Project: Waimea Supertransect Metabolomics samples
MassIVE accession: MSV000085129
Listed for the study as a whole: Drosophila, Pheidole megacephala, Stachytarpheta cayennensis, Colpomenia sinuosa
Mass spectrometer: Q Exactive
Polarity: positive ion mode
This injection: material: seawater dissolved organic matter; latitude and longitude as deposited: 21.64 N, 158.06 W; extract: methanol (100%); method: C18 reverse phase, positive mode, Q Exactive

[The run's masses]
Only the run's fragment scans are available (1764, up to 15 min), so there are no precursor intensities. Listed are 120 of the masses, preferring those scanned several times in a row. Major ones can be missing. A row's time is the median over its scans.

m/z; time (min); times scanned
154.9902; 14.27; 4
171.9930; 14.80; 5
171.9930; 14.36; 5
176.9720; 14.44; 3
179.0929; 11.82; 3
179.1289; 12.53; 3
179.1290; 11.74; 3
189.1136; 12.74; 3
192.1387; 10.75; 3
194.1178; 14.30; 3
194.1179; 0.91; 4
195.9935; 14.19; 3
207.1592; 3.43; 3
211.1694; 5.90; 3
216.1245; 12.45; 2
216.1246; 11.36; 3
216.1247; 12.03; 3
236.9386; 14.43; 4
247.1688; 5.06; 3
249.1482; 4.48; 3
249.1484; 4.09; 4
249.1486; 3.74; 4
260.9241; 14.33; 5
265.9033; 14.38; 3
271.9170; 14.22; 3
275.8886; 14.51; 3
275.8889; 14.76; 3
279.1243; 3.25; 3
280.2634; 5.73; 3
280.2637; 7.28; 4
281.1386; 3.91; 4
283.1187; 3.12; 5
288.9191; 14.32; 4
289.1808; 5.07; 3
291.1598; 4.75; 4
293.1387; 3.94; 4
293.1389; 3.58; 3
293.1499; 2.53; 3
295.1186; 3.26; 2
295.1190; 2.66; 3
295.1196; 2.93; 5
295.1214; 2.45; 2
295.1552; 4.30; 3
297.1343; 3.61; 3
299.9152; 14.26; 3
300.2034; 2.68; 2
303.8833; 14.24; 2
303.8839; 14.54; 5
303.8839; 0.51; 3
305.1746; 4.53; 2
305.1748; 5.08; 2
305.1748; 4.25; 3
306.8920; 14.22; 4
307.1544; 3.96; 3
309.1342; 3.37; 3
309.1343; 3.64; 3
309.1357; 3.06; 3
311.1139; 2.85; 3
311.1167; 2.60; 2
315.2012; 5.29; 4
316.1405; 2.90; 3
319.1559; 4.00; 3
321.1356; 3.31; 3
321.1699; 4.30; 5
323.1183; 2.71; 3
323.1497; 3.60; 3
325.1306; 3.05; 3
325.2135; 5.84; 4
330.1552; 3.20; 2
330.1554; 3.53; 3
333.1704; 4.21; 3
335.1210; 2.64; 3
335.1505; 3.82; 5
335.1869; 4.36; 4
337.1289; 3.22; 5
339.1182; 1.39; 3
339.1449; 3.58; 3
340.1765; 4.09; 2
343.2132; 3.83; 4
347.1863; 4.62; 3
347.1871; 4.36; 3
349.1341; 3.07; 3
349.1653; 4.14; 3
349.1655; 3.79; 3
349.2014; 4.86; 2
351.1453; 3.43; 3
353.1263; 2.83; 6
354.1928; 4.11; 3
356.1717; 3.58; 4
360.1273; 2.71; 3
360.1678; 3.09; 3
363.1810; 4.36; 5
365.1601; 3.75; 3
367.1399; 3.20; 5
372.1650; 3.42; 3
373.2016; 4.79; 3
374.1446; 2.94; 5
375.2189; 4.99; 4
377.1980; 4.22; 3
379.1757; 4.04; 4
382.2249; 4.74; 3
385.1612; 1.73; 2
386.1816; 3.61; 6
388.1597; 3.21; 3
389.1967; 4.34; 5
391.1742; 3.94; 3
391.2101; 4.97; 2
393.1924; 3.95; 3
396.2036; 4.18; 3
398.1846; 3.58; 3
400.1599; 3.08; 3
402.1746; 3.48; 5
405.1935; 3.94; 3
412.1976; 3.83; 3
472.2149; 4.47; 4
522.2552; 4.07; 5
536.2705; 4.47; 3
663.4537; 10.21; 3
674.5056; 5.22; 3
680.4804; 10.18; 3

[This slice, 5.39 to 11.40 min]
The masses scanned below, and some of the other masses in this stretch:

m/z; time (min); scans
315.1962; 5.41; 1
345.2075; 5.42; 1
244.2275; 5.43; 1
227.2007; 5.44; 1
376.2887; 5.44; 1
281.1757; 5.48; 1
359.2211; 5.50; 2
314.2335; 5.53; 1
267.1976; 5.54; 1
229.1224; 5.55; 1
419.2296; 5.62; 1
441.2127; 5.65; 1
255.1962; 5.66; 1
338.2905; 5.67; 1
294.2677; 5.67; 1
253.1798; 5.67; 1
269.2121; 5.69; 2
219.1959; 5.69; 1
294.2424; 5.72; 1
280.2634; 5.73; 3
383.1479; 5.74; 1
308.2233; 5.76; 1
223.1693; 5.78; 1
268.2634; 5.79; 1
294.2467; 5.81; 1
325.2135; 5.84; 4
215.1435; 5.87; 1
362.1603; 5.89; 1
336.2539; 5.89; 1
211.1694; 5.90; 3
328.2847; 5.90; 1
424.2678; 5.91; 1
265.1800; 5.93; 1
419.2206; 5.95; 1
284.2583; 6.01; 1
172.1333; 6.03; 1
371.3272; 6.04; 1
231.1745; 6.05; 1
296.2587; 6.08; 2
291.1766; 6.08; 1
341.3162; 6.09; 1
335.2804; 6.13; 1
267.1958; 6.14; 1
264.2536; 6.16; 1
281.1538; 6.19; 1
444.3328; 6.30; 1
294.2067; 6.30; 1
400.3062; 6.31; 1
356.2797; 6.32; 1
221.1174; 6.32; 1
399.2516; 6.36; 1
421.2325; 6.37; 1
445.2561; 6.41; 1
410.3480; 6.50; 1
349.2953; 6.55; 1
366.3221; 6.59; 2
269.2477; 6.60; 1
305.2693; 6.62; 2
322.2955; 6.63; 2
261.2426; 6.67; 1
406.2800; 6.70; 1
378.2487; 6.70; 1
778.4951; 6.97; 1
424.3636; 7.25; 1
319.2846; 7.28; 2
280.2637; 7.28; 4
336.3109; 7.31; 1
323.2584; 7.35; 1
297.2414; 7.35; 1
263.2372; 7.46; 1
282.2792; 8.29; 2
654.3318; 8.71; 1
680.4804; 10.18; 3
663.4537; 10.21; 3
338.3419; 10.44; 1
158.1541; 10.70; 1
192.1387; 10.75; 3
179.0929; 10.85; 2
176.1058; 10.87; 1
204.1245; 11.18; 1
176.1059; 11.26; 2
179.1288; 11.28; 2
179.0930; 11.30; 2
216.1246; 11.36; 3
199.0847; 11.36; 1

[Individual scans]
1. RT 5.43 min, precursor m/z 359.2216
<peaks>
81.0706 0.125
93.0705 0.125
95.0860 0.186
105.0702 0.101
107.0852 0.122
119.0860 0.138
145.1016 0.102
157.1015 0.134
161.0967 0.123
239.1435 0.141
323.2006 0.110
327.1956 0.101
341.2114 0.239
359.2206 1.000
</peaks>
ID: Composition C22H31O4+; not identified further.
Peaks:
- 81.0706 = C6H9+
- 93.0705 = C7H9+
- 95.0860 = C7H11+
- 105.0702 = C8H9+
- 107.0852 = C8H11+
- 119.0860 = C9H11+
- 145.1016 = C11H13+
- 157.1015 = C12H13+
- 161.0967 = C11H13O+
- 239.1435 = C17H19O+
- 323.2006 = C22H27O2+ (loss of 2 H2O)
- 327.1956 = C21H27O3+ (loss of CH4O)
- 341.2114 = C22H29O3+ (loss of H2O)
- 359.2206 = C22H31O4+ (precursor)

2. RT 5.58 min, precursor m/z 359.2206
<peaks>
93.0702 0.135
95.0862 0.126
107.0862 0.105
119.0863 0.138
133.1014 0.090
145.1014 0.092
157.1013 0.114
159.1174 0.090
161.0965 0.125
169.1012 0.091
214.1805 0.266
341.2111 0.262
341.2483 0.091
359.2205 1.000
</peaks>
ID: Precursor loses H2O to 341.2111. Fragments with one fitting formula: 169.1012 C13H13+, 159.1174 C12H15+, 157.1013 C12H13+, 145.1014 C11H13+, 133.1014 C10H13+, 119.0863 C9H11+, 107.0862 C8H11+, 95.0862 C7H11+, 93.0702 C7H9+. Formula: undetermined. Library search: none.

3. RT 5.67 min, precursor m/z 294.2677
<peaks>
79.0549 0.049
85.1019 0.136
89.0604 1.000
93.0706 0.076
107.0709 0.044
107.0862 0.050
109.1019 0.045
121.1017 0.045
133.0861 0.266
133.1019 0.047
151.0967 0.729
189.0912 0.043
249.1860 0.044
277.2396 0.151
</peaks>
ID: Fragments with one fitting formula: 93.0706 C7H9+, 89.0604 C4H9O2+, 85.1019 C6H13+. Commonly read as 89.0604 (polyethylene glycol unit), though other structures fit. Formula: undetermined. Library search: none.

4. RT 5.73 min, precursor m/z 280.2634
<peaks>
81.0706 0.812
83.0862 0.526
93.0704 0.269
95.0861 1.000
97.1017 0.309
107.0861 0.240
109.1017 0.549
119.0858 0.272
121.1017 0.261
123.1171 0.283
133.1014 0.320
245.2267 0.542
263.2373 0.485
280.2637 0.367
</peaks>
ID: Probably FA 18:2 amide, C18H33NO, as [M+H]+.
Peaks:
- 81.0706 = C6H9+
- 83.0862 = C6H11+
- 93.0704 = C7H9+
- 95.0861 = C7H11+
- 97.1017 = C7H13+
- 107.0861 = C8H11+
- 109.1017 = C8H13+
- 119.0858 = C9H11+
- 121.1017 = C9H13+
- 123.1171 = C9H15+
- 133.1014 = C10H13+
- 245.2267 = C18H29+ (loss of H2O + NH3)
- 263.2373 = C18H31O+ (loss of NH3)
- 280.2637 = C18H34NO+ (precursor)

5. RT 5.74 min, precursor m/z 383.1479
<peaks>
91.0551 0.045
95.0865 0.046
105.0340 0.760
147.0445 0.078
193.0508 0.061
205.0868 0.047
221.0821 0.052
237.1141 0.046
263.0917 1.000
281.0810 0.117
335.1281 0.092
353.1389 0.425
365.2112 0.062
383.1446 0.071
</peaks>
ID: Ion C22H23O6+, likely [M+H]+ of C22H22O6; structure open.
Structure candidates for C22H22O6 [M+H]+, most likely first:
- COc1cc2c(c(OC)c1C(=O)C=C(O)c1ccccc1)C1OC1C(C)(C)O2 (in silico), p=7%
- COc1cc(C(=O)C=C(O)c2ccccc2)c(OC)c2c1OC(C)(C)C1OC21 (in silico), p=3%
- not listed, p=90%
Peaks:
- 91.0551 = C7H7+
- 95.0865 = C7H11+
- 105.0340 = C7H5O+
- 147.0445 = C9H7O2+
- 193.0508 = C10H9O4+
- 205.0868 = C12H13O3+
- 221.0821 = C12H13O4+
- 237.1141 = C13H17O4+
- 263.0917 = C14H15O5+
- 281.0810 = C17H13O4+
- 335.1281 = C21H19O4+ (loss of CH4O2)
- 353.1389 = C21H21O5+ (loss of CH2O)

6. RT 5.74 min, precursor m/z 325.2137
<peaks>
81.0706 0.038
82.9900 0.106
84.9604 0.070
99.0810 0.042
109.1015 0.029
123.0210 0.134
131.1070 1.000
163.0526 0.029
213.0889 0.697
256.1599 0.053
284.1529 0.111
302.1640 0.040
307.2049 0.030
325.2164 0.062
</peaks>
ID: Tentative composition C15H34O5P+.
Peaks:
- 82.9900 = H4O3P+
- 99.0810 = C6H11O+
- 123.0210 = C3H8O3P+
- 131.1070 = C7H15O2+
- 213.0889 = C7H18O5P+
- 325.2164 = C15H34O5P+ (precursor)

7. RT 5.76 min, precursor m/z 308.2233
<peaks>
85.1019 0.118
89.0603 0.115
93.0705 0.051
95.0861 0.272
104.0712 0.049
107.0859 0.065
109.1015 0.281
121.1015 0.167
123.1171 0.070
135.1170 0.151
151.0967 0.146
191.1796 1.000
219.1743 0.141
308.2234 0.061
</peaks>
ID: Composition C18H30NO3+; not identified further.
Peaks:
- 85.1019 = C6H13+
- 93.0705 = C7H9+
- 95.0861 = C7H11+
- 104.0712 = C4H10NO2+
- 107.0859 = C8H11+
- 109.1015 = C8H13+
- 121.1015 = C9H13+
- 123.1171 = C9H15+
- 135.1170 = C10H15+
- 191.1796 = C14H23+
- 219.1743 = C15H23O+ (loss of C3H7NO2)
- 308.2234 = C18H30NO3+ (precursor)

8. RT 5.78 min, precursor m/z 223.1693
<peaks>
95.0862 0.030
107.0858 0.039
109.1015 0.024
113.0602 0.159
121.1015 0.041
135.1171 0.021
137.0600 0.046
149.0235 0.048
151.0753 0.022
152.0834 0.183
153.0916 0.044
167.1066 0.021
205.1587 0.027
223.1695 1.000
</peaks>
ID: Composition C14H23O2+; not identified further.
Peaks:
- 95.0862 = C7H11+
- 107.0858 = C8H11+
- 109.1015 = C8H13+
- 113.0602 = C6H9O2+
- 121.1015 = C9H13+
- 135.1171 = C10H15+ (loss of C4H8O2)
- 137.0600 = C8H9O2+ (loss of C6H14)
- 151.0753 = C9H11O2+ (loss of C5H12)
- 152.0834 = C9H12O2+•
- 153.0916 = C9H13O2+ (loss of C5H10)
- 167.1066 = C10H15O2+ (loss of C4H8)
- 205.1587 = C14H21O+ (loss of H2O)
- 223.1695 = C14H23O2+ (precursor)

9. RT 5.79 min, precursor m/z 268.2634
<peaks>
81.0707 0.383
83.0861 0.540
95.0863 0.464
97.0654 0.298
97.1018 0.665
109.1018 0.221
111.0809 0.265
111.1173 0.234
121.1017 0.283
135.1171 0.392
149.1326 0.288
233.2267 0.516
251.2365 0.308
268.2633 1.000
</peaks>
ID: Composition C17H34NO+; not identified further.
Peaks:
- 81.0707 = C6H9+
- 83.0861 = C6H11+
- 95.0863 = C7H11+
- 97.0654 = C6H9O+
- 97.1018 = C7H13+
- 109.1018 = C8H13+
- 111.0809 = C7H11O+
- 111.1173 = C8H15+
- 121.1017 = C9H13+
- 135.1171 = C10H15+
- 233.2267 = C17H29+ (loss of H2O + NH3)
- 251.2365 = C17H31O+ (loss of NH3)
- 268.2633 = C17H34NO+ (precursor)

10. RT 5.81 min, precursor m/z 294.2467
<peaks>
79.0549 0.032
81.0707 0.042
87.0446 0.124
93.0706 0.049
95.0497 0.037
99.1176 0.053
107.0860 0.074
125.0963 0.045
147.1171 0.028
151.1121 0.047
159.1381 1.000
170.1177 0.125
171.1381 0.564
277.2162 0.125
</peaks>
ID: Fragments with one fitting formula: 87.0446 C4H7O2+. Formula: undetermined. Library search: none.

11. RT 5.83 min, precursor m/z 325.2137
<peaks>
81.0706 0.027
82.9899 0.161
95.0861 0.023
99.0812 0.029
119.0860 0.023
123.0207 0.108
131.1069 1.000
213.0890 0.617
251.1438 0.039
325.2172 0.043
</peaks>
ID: Tentative composition C15H34O5P+.
Peaks:
- 82.9899 = H4O3P+
- 123.0207 = C3H8O3P+
- 131.1069 = C7H15O2+
- 213.0890 = C7H18O5P+
- 325.2172 = C15H34O5P+ (precursor)

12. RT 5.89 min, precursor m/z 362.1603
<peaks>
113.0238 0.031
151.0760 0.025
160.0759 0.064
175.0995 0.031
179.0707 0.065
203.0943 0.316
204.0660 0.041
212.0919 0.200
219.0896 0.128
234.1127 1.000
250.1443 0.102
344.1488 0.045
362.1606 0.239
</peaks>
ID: Ion C19H24NO6+, likely [M+H]+ of C19H23NO6; structure open.
Peaks:
- 160.0759 = C10H10NO+
- 179.0707 = C10H11O3+
- 203.0943 = C12H13NO2+•
- 204.0660 = C11H10NO3+
- 212.0919 = C10H14NO4+
- 219.0896 = C12H13NO3+•
- 234.1127 = C13H16NO3+
- 250.1443 = C14H20NO3+
- 344.1488 = C19H22NO5+ (loss of H2O)
- 362.1606 = C19H24NO6+ (precursor)

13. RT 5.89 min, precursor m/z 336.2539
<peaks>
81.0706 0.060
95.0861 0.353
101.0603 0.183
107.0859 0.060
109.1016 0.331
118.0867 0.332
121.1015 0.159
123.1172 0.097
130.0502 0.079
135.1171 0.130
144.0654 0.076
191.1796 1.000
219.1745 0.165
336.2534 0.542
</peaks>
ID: Composition C20H34NO3+; not identified further.
Peaks:
- 81.0706 = C6H9+
- 95.0861 = C7H11+
- 101.0603 = C5H9O2+
- 107.0859 = C8H11+
- 109.1016 = C8H13+
- 118.0867 = C5H12NO2+
- 121.1015 = C9H13+
- 123.1172 = C9H15+
- 130.0502 = C5H8NO3+
- 135.1171 = C10H15+
- 144.0654 = C6H10NO3+
- 191.1796 = C14H23+
- 219.1745 = C15H23O+
- 336.2534 = C20H34NO3+ (precursor)

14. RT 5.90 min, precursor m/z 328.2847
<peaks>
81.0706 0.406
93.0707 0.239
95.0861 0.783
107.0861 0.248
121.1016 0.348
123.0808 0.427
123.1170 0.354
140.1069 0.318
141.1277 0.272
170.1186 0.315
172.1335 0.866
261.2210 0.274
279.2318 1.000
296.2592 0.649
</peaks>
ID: Composition C19H38NO3+; not identified further.
Peaks:
- 81.0706 = C6H9+
- 93.0707 = C7H9+
- 95.0861 = C7H11+
- 107.0861 = C8H11+
- 121.1016 = C9H13+
- 123.0808 = C8H11O+
- 123.1170 = C9H15+
- 140.1069 = C8H14NO+
- 141.1277 = C9H17O+
- 170.1186 = C9H16NO2+
- 172.1335 = C9H18NO2+
- 261.2210 = C18H29O+
- 279.2318 = C18H31O2+
- 296.2592 = C18H34NO2+ (loss of CH4O)

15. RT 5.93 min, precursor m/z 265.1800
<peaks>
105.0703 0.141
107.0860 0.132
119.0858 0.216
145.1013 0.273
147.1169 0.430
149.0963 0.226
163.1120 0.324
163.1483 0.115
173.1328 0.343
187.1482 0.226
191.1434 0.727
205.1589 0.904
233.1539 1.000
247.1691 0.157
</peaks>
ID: Ion C16H25O3+, likely [M+H]+ of C16H24O3; structure open.
Peaks:
- 105.0703 = C8H9+
- 107.0860 = C8H11+
- 119.0858 = C9H11+
- 145.1013 = C11H13+
- 147.1169 = C11H15+
- 149.0963 = C10H13O+
- 163.1120 = C11H15O+
- 163.1483 = C12H19+
- 173.1328 = C13H17+ (loss of C3H8O3)
- 187.1482 = C14H19+ (loss of C2H6O3)
- 191.1434 = C13H19O+ (loss of C3H6O2)
- 205.1589 = C14H21O+ (loss of C2H4O2)
- 233.1539 = C15H21O2+ (loss of CH4O)
- 247.1691 = C16H23O2+ (loss of H2O)

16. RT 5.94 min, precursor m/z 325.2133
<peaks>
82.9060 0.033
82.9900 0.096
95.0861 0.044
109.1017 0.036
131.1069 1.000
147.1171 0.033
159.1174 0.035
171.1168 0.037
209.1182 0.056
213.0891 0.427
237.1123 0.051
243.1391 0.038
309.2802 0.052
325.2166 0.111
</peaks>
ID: Tentative composition C15H34O5P+.
Peaks:
- 82.9900 = H4O3P+
- 95.0861 = C7H11+
- 131.1069 = C7H15O2+
- 213.0891 = C7H18O5P+
- 325.2166 = C15H34O5P+ (precursor)

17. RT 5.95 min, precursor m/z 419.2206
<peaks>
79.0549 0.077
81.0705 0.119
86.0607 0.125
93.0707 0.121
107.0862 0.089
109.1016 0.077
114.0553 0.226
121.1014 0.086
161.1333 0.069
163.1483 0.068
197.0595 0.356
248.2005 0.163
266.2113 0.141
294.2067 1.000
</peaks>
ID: Fragments with one fitting formula: 163.1483 C12H19+, 161.1333 C12H17+, 121.1014 C9H13+, 114.0553 C5H8NO2+, 109.1016 C8H13+, 107.0862 C8H11+, 93.0707 C7H9+, 86.0607 C4H8NO+, 81.0705 C6H9+, 79.0549 C6H7+. Ranked ion formulas (unconfirmed): C19H35N2O6S+ 0.46. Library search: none.

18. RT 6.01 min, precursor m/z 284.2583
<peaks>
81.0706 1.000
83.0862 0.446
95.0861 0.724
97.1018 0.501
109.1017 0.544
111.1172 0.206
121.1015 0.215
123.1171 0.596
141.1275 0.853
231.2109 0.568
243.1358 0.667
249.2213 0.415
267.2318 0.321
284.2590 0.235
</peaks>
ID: Composition C17H34NO2+; not identified further.
Peaks:
- 81.0706 = C6H9+
- 83.0862 = C6H11+
- 95.0861 = C7H11+
- 97.1018 = C7H13+
- 109.1017 = C8H13+
- 111.1172 = C8H15+
- 121.1015 = C9H13+
- 123.1171 = C9H15+
- 141.1275 = C9H17O+
- 231.2109 = C17H27+ (loss of 2 H2O + NH3)
- 249.2213 = C17H29O+ (loss of H2O + NH3)
- 267.2318 = C17H31O2+ (loss of NH3)
- 284.2590 = C17H34NO2+ (precursor)

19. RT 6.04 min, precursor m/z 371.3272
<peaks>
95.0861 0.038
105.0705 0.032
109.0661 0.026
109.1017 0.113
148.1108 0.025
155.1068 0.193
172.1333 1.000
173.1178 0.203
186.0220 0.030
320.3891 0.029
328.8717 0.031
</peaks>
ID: Ranked ion formulas (unconfirmed): C21H43N2O3+ 0.82. Under C21H43N2O3+: assigned ions: 173.1178 C9H17O3+, 172.1333 C9H18NO2+, 155.1068 C9H15O2+, 109.1017 C8H13+. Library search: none.

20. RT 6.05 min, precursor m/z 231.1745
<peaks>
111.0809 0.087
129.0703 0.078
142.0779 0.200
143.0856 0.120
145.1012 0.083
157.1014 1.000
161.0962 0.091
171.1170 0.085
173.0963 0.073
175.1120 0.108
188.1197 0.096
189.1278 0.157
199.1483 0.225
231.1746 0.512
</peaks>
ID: Composition C16H23O+; not identified further.
Peaks:
- 111.0809 = C7H11O+
- 129.0703 = C10H9+
- 142.0779 = C11H10+•
- 143.0856 = C11H11+ (loss of C5H12O)
- 145.1012 = C11H13+ (loss of C5H10O)
- 157.1014 = C12H13+ (loss of C4H10O)
- 161.0962 = C11H13O+ (loss of C5H10)
- 171.1170 = C13H15+ (loss of C3H8O)
- 173.0963 = C12H13O+ (loss of C4H10)
- 175.1120 = C12H15O+ (loss of C4H8)
- 189.1278 = C13H17O+ (loss of C3H6)
- 199.1483 = C15H19+ (loss of CH4O)
- 231.1746 = C16H23O+ (precursor)

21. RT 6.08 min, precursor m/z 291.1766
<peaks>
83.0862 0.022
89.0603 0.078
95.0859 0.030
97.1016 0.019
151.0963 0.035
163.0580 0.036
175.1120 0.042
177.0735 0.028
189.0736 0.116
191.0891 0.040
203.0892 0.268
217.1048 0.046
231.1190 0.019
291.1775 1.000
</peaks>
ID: Tentative composition C18H27OS+. This scan alone may not settle the call.
Peaks:
- 83.0862 = C6H11+
- 95.0859 = C7H11+
- 97.1016 = C7H13+
- 163.0580 = C10H11S+
- 175.1120 = C12H15O+
- 177.0735 = C11H13S+
- 189.0736 = C12H13S+
- 191.0891 = C12H15S+
- 203.0892 = C13H15S+ (loss of C5H12O)
- 217.1048 = C14H17S+ (loss of C4H10O)
- 291.1775 = C18H27OS+ (precursor)

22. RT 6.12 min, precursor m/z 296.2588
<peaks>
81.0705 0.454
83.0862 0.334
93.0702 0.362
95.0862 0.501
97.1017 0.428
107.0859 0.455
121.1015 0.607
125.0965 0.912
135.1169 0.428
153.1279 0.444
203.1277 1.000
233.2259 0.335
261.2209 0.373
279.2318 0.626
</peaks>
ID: Composition C18H34NO2+; not identified further.
Peaks:
- 81.0705 = C6H9+
- 83.0862 = C6H11+
- 93.0702 = C7H9+
- 95.0862 = C7H11+
- 97.1017 = C7H13+
- 107.0859 = C8H11+
- 121.1015 = C9H13+
- 125.0965 = C8H13O+
- 135.1169 = C10H15+
- 153.1279 = C10H17O+
- 233.2259 = C17H29+ (loss of CH5NO2)
- 261.2209 = C18H29O+ (loss of H2O + NH3)
- 279.2318 = C18H31O2+ (loss of NH3)

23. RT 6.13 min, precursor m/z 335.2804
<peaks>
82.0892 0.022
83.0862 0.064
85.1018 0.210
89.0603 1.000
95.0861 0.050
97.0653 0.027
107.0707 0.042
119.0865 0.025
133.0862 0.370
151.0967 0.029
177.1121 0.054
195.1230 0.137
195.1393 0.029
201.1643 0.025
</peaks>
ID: Ion C18H39O5+, likely [M+H]+ of C18H38O5; structure open. Likely class: Organooxygen compounds.
Peaks:
- 83.0862 = C6H11+
- 85.1018 = C6H13+
- 95.0861 = C7H11+
- 107.0707 = C4H11O3+
- 195.1230 = C8H19O5+

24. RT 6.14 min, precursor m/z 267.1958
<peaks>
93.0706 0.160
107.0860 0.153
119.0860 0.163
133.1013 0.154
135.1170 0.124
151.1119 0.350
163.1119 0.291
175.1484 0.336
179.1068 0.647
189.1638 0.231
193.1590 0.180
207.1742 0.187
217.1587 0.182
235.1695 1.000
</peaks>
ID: Ion C16H27O3+, likely [M+H]+ of C16H26O3; structure open.
Peaks:
- 93.0706 = C7H9+
- 107.0860 = C8H11+
- 119.0860 = C9H11+
- 133.1013 = C10H13+
- 135.1170 = C10H15+
- 151.1119 = C10H15O+
- 163.1119 = C11H15O+
- 175.1484 = C13H19+ (loss of C3H8O3)
- 179.1068 = C11H15O2+ (loss of C5H12O)
- 189.1638 = C14H21+ (loss of C2H6O3)
- 193.1590 = C13H21O+ (loss of C3H6O2)
- 207.1742 = C14H23O+ (loss of C2H4O2)
- 217.1587 = C15H21O+
- 235.1695 = C15H23O2+ (loss of CH4O)

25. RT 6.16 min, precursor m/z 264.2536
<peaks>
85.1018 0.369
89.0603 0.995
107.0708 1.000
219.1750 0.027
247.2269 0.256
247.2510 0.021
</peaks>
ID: Ion C14H34NO3+, likely [M+NH4]+ of C14H30O3; structure open.
Structure candidates for C14H30O3 [M+NH4]+, most likely first:
- 2-(2-decoxyethoxy)ethanol, CCCCCCCCCCOCCOCCO, p=30%
- 2-[2-(8-methylnonoxy)ethoxy]ethanol, CC(C)CCCCCCCOCCOCCO, p=7%
- not listed, p=63%
Peaks:
- 85.1018 = C6H13+
- 107.0708 = C4H11O3+
- 247.2269 = C14H31O3+ (loss of NH3)

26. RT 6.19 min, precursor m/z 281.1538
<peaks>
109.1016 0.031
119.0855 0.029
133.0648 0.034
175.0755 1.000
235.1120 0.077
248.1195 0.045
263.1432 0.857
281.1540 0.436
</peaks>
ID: Ion C19H21O2+, likely [M+H]+ of C19H20O2; structure open.
Peaks:
- 175.0755 = C11H11O2+
- 235.1120 = C17H15O+ (loss of C2H6O)
- 263.1432 = C19H19O+ (loss of H2O)
- 281.1540 = C19H21O2+ (precursor)

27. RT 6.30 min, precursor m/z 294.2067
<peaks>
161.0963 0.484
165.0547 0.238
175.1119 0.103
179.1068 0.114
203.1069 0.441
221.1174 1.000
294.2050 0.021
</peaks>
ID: Composition C17H28NO3+; not identified further.
Peaks:
- 161.0963 = C11H13O+
- 165.0547 = C9H9O3+
- 175.1119 = C12H15O+
- 179.1068 = C11H15O2+
- 221.1174 = C13H17O3+ (loss of C4H11N)
- 294.2050 = C17H28NO3+ (precursor)

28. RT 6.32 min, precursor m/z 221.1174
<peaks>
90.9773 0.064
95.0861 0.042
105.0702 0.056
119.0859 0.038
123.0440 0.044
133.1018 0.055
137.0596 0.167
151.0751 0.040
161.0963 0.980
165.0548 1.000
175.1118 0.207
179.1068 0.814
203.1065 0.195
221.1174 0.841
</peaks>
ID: Composition C13H17O3+; not identified further.
Peaks:
- 95.0861 = C7H11+
- 105.0702 = C8H9+
- 123.0440 = C7H7O2+ (loss of C6H10O)
- 133.1018 = C10H13+ (loss of C3H4O3)
- 137.0596 = C8H9O2+ (loss of C5H8O)
- 151.0751 = C9H11O2+ (loss of C4H6O)
- 161.0963 = C11H13O+ (loss of C2H4O2)
- 165.0548 = C9H9O3+ (loss of C4H8)
- 175.1118 = C12H15O+ (loss of CH2O2)
- 179.1068 = C11H15O2+ (loss of C2H2O)
- 203.1065 = C13H15O2+ (loss of H2O)
- 221.1174 = C13H17O3+ (precursor)

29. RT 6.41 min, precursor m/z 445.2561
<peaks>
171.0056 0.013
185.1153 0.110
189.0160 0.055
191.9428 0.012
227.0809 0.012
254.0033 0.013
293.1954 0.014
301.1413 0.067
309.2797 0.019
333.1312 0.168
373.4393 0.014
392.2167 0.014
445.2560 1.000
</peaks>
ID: Ion C24H38NaO6+, likely [M+Na]+ of C24H38O6; structure open.
Peaks:
- 185.1153 = C8H18NaO3+
- 189.0160 = C8H6NaO4+
- 293.1954 = C14H29O6+
- 301.1413 = C16H22NaO4+
- 309.2797 = C20H37O2+
- 333.1312 = C16H22NaO6+
- 445.2560 = C24H38NaO6+ (precursor)

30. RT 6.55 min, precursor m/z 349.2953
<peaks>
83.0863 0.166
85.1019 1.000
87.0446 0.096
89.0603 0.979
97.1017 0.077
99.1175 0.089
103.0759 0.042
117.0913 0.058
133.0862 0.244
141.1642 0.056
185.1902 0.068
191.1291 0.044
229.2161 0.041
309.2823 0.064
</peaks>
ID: Composition C19H41O5+; not identified further.
Peaks:
- 83.0863 = C6H11+
- 85.1019 = C6H13+
- 87.0446 = C4H7O2+
- 97.1017 = C7H13+
- 99.1175 = C7H15+
- 103.0759 = C5H11O2+
- 117.0913 = C6H13O2+
- 141.1642 = C10H21+
- 185.1902 = C12H25O+
- 191.1291 = C9H19O4+
- 229.2161 = C14H29O2+

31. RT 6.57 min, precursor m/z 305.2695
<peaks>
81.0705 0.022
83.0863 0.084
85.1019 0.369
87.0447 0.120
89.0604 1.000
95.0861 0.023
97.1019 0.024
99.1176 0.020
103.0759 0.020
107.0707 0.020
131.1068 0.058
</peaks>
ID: Ion C17H37O4+, likely [M+H]+ of C17H36O4; structure open.
Structure candidates for C17H36O4 [M+H]+, most likely first:
- CCCCCCCCCCOCCOCCOCC(C)O (in silico), p=17%
- CCCCCCCCCCOCCOCCOCCCO (in silico), p=3%
- not listed, p=80%
Peaks:
- 83.0863 = C6H11+
- 85.1019 = C6H13+
- 87.0447 = C4H7O2+
- 131.1068 = C7H15O2+

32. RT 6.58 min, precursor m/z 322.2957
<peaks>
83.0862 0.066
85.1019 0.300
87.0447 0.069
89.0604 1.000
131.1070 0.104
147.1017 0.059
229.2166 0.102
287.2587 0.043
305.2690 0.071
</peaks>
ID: Elutes with scan 31, and together they fit one molecule, C17H36O4, as [M+H]+ there and [M+NH4]+ here. That would make the ion C17H40NO4+.
Structure candidates for C17H36O4 [M+NH4]+, most likely first:
- CCCCCCCCCCOCCOCCOCC(C)O (in silico), p=16%
- not listed, p=84%
Peaks:
- 83.0862 = C6H11+
- 85.1019 = C6H13+
- 87.0447 = C4H7O2+
- 131.1070 = C7H15O2+
- 147.1017 = C7H15O3+
- 229.2166 = C14H29O2+
- 287.2587 = C17H35O3+ (loss of H2O + NH3)
- 305.2690 = C17H37O4+ (loss of NH3)

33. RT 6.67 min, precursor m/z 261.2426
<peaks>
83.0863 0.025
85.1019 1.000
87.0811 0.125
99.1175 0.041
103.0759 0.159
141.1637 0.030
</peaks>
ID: Ion C15H33O3+, likely [M+H]+ of C15H32O3; structure open.
Structure candidates for C15H32O3 [M+H]+, most likely first:
- CCCCCCCCCCOCCOCC(C)O (in silico), p=12%
- not listed, p=88%
Peaks:
- 85.1019 = C6H13+
- 87.0811 = C5H11O+
- 99.1175 = C7H15+
- 103.0759 = C5H11O2+

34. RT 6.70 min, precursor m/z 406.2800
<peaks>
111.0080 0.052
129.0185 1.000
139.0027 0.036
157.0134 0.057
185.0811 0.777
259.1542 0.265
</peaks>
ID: Ion C20H40NO7+, likely [M+NH4]+ of C20H36O7; structure open.
Structure candidates for C20H36O7 [M+NH4]+, most likely first:
- CCCCCCOC(=O)C(O)(CC(=O)OCCCC)CC(=O)OCCCC, p=28%
- CCCCCCOC(=O)CC(O)(CC(=O)OCCCC)C(=O)OCCCC (in silico), p=15%
- tributyl 2-ethoxypropane-1,2,3-tricarboxylate, CCCCOC(=O)CC(CC(=O)OCCCC)(OCC)C(=O)OCCCC, p=4%
- not listed, p=53%
Peaks:
- 111.0080 = C5H3O3+
- 129.0185 = C5H5O4+
- 157.0134 = C6H5O5+
- 185.0811 = C9H13O4+
- 259.1542 = C13H23O5+

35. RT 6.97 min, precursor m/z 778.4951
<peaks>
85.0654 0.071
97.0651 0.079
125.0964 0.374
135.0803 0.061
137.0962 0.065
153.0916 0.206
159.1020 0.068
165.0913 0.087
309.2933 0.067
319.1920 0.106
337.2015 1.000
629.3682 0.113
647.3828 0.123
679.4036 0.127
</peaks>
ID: Fragments with one fitting formula: 85.0654 C5H9O+. Formula: undetermined. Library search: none.

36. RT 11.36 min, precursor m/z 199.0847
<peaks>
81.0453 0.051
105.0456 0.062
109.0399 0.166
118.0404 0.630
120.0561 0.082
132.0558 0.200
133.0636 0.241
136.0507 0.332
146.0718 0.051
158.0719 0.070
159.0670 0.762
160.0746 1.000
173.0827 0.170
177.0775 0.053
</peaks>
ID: Fragments with one fitting formula: 132.0558 C7H6N3+, 109.0399 C5H5N2O+, 81.0453 C4H5N2+. Formula: undetermined. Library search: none.

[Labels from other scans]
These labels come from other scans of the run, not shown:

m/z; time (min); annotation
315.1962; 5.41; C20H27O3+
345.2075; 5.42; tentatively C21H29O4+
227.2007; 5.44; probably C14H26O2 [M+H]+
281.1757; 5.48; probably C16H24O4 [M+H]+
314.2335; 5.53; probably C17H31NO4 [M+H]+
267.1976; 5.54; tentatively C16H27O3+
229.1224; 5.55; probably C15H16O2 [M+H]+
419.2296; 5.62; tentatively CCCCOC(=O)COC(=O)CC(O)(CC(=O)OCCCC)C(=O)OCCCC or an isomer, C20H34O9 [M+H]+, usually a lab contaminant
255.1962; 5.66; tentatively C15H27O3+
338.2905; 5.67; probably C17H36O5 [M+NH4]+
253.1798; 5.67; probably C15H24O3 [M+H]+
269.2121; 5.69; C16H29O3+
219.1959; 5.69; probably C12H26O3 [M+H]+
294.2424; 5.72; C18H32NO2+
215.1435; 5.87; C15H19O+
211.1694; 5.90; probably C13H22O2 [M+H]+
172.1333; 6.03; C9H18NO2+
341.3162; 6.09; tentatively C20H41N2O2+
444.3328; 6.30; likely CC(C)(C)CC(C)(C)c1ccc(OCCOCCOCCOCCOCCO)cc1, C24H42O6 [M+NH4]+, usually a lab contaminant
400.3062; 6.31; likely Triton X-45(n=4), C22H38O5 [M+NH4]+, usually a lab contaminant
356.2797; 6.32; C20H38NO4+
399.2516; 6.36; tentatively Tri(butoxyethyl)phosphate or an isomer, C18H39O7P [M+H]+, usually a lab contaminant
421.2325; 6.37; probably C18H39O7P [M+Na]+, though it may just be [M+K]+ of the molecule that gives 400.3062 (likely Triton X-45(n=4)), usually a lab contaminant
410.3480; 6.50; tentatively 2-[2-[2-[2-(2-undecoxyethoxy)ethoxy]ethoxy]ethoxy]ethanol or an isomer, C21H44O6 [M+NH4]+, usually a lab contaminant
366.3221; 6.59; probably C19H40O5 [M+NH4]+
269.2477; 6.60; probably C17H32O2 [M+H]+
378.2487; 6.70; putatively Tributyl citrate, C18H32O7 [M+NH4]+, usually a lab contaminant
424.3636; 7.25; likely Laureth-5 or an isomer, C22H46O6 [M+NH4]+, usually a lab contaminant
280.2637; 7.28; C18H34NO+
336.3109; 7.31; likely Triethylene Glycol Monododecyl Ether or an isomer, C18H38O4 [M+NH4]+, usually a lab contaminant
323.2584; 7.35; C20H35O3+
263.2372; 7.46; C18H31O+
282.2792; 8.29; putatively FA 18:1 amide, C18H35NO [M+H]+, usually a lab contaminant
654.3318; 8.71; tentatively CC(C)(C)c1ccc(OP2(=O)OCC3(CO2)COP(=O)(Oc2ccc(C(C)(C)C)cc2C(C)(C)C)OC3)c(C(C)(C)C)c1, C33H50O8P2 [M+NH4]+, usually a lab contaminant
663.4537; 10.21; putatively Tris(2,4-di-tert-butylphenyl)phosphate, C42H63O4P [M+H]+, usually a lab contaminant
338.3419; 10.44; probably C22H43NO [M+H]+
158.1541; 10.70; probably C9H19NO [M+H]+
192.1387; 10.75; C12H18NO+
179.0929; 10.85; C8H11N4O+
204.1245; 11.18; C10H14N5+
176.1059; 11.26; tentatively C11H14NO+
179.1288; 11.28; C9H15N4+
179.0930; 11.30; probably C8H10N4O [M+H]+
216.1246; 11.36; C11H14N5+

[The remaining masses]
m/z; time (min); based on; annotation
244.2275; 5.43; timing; probably [M+NH4]+ of the molecule that gives 227.2007 (C14H26O2)
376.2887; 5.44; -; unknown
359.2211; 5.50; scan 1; C22H31O4+
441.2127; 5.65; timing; probably [M+Na]+ of the molecule that gives 419.2296 (C20H34O9), usually a lab contaminant
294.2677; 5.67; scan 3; unknown
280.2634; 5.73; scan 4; likely FA 18:2 amide, C18H33NO [M+H]+
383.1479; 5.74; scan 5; probably C22H22O6 [M+H]+
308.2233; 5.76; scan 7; C18H30NO3+
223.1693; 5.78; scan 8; C14H23O2+
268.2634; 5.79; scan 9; C17H34NO+
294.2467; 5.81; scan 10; unknown
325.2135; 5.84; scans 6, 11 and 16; tentatively C15H34O5P+
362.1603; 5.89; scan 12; probably C19H23NO6 [M+H]+
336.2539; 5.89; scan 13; C20H34NO3+
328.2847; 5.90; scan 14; C19H38NO3+
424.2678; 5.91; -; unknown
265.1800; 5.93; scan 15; probably C16H24O3 [M+H]+
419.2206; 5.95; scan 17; unknown
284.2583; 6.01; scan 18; C17H34NO2+
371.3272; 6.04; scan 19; unknown
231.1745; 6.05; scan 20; C16H23O+
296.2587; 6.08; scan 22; C18H34NO2+
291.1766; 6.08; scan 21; tentatively C18H27OS+
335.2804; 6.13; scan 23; probably C18H38O5 [M+H]+
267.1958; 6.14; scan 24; probably C16H26O3 [M+H]+
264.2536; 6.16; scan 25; probably C14H30O3 [M+NH4]+
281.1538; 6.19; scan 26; probably C19H20O2 [M+H]+
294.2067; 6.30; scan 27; C17H28NO3+
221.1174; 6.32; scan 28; C13H17O3+
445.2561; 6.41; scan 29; probably C24H38O6 [M+Na]+
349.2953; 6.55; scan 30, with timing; probably [M+H]+ of the molecule that gives 366.3221 (C19H40O5)
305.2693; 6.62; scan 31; probably C17H36O4 [M+H]+
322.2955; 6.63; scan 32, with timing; probably [M+NH4]+ of the molecule that gives 305.2693 (C17H36O4)
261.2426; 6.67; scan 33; probably C15H32O3 [M+H]+
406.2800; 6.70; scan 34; probably C20H36O7 [M+NH4]+
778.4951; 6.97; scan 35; unknown
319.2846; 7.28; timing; probably [M+H]+ of the molecule that gives 336.3109 (likely Triethylene Glycol Monododecyl Ether or an isomer), usually a lab contaminant
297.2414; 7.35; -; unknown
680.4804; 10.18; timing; probably [M+NH4]+ of the molecule that gives 663.4537 (putatively Tris(2,4-di-tert-butylphenyl)phosphate), usually a lab contaminant
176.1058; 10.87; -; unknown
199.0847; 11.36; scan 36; unknown

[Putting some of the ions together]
- At 5.44 min, 2 masses probably come from one molecule, C14H26O2: 227.2007 [M+H]+ and 244.2275 [M+NH4]+.
- At 5.62 min, 2 masses probably come from one molecule, tentatively CCCCOC(=O)COC(=O)CC(O)(CC(=O)OCCCC)C(=O)OCCCC or an isomer (C20H34O9), usually a lab contaminant: 419.2296 [M+H]+ and 441.2127 [M+Na]+.
- At 6.59 min, 2 masses probably come from one molecule, C19H40O5: 366.3221 [M+NH4]+ and 349.2953 [M+H]+.
- At 6.62 min, 2 masses probably come from one molecule, C17H36O4: 305.2693 [M+H]+ and 322.2955 [M+NH4]+.
- At 7.31 min, 2 masses probably come from one molecule, likely Triethylene Glycol Monododecyl Ether or an isomer (C18H38O4), usually a lab contaminant: 336.3109 [M+NH4]+ and 319.2846 [M+H]+.
- At 10.21 min, 2 masses probably come from one molecule, putatively Tris(2,4-di-tert-butylphenyl)phosphate (C42H63O4P), usually a lab contaminant: 663.4537 [M+H]+ and 680.4804 [M+NH4]+.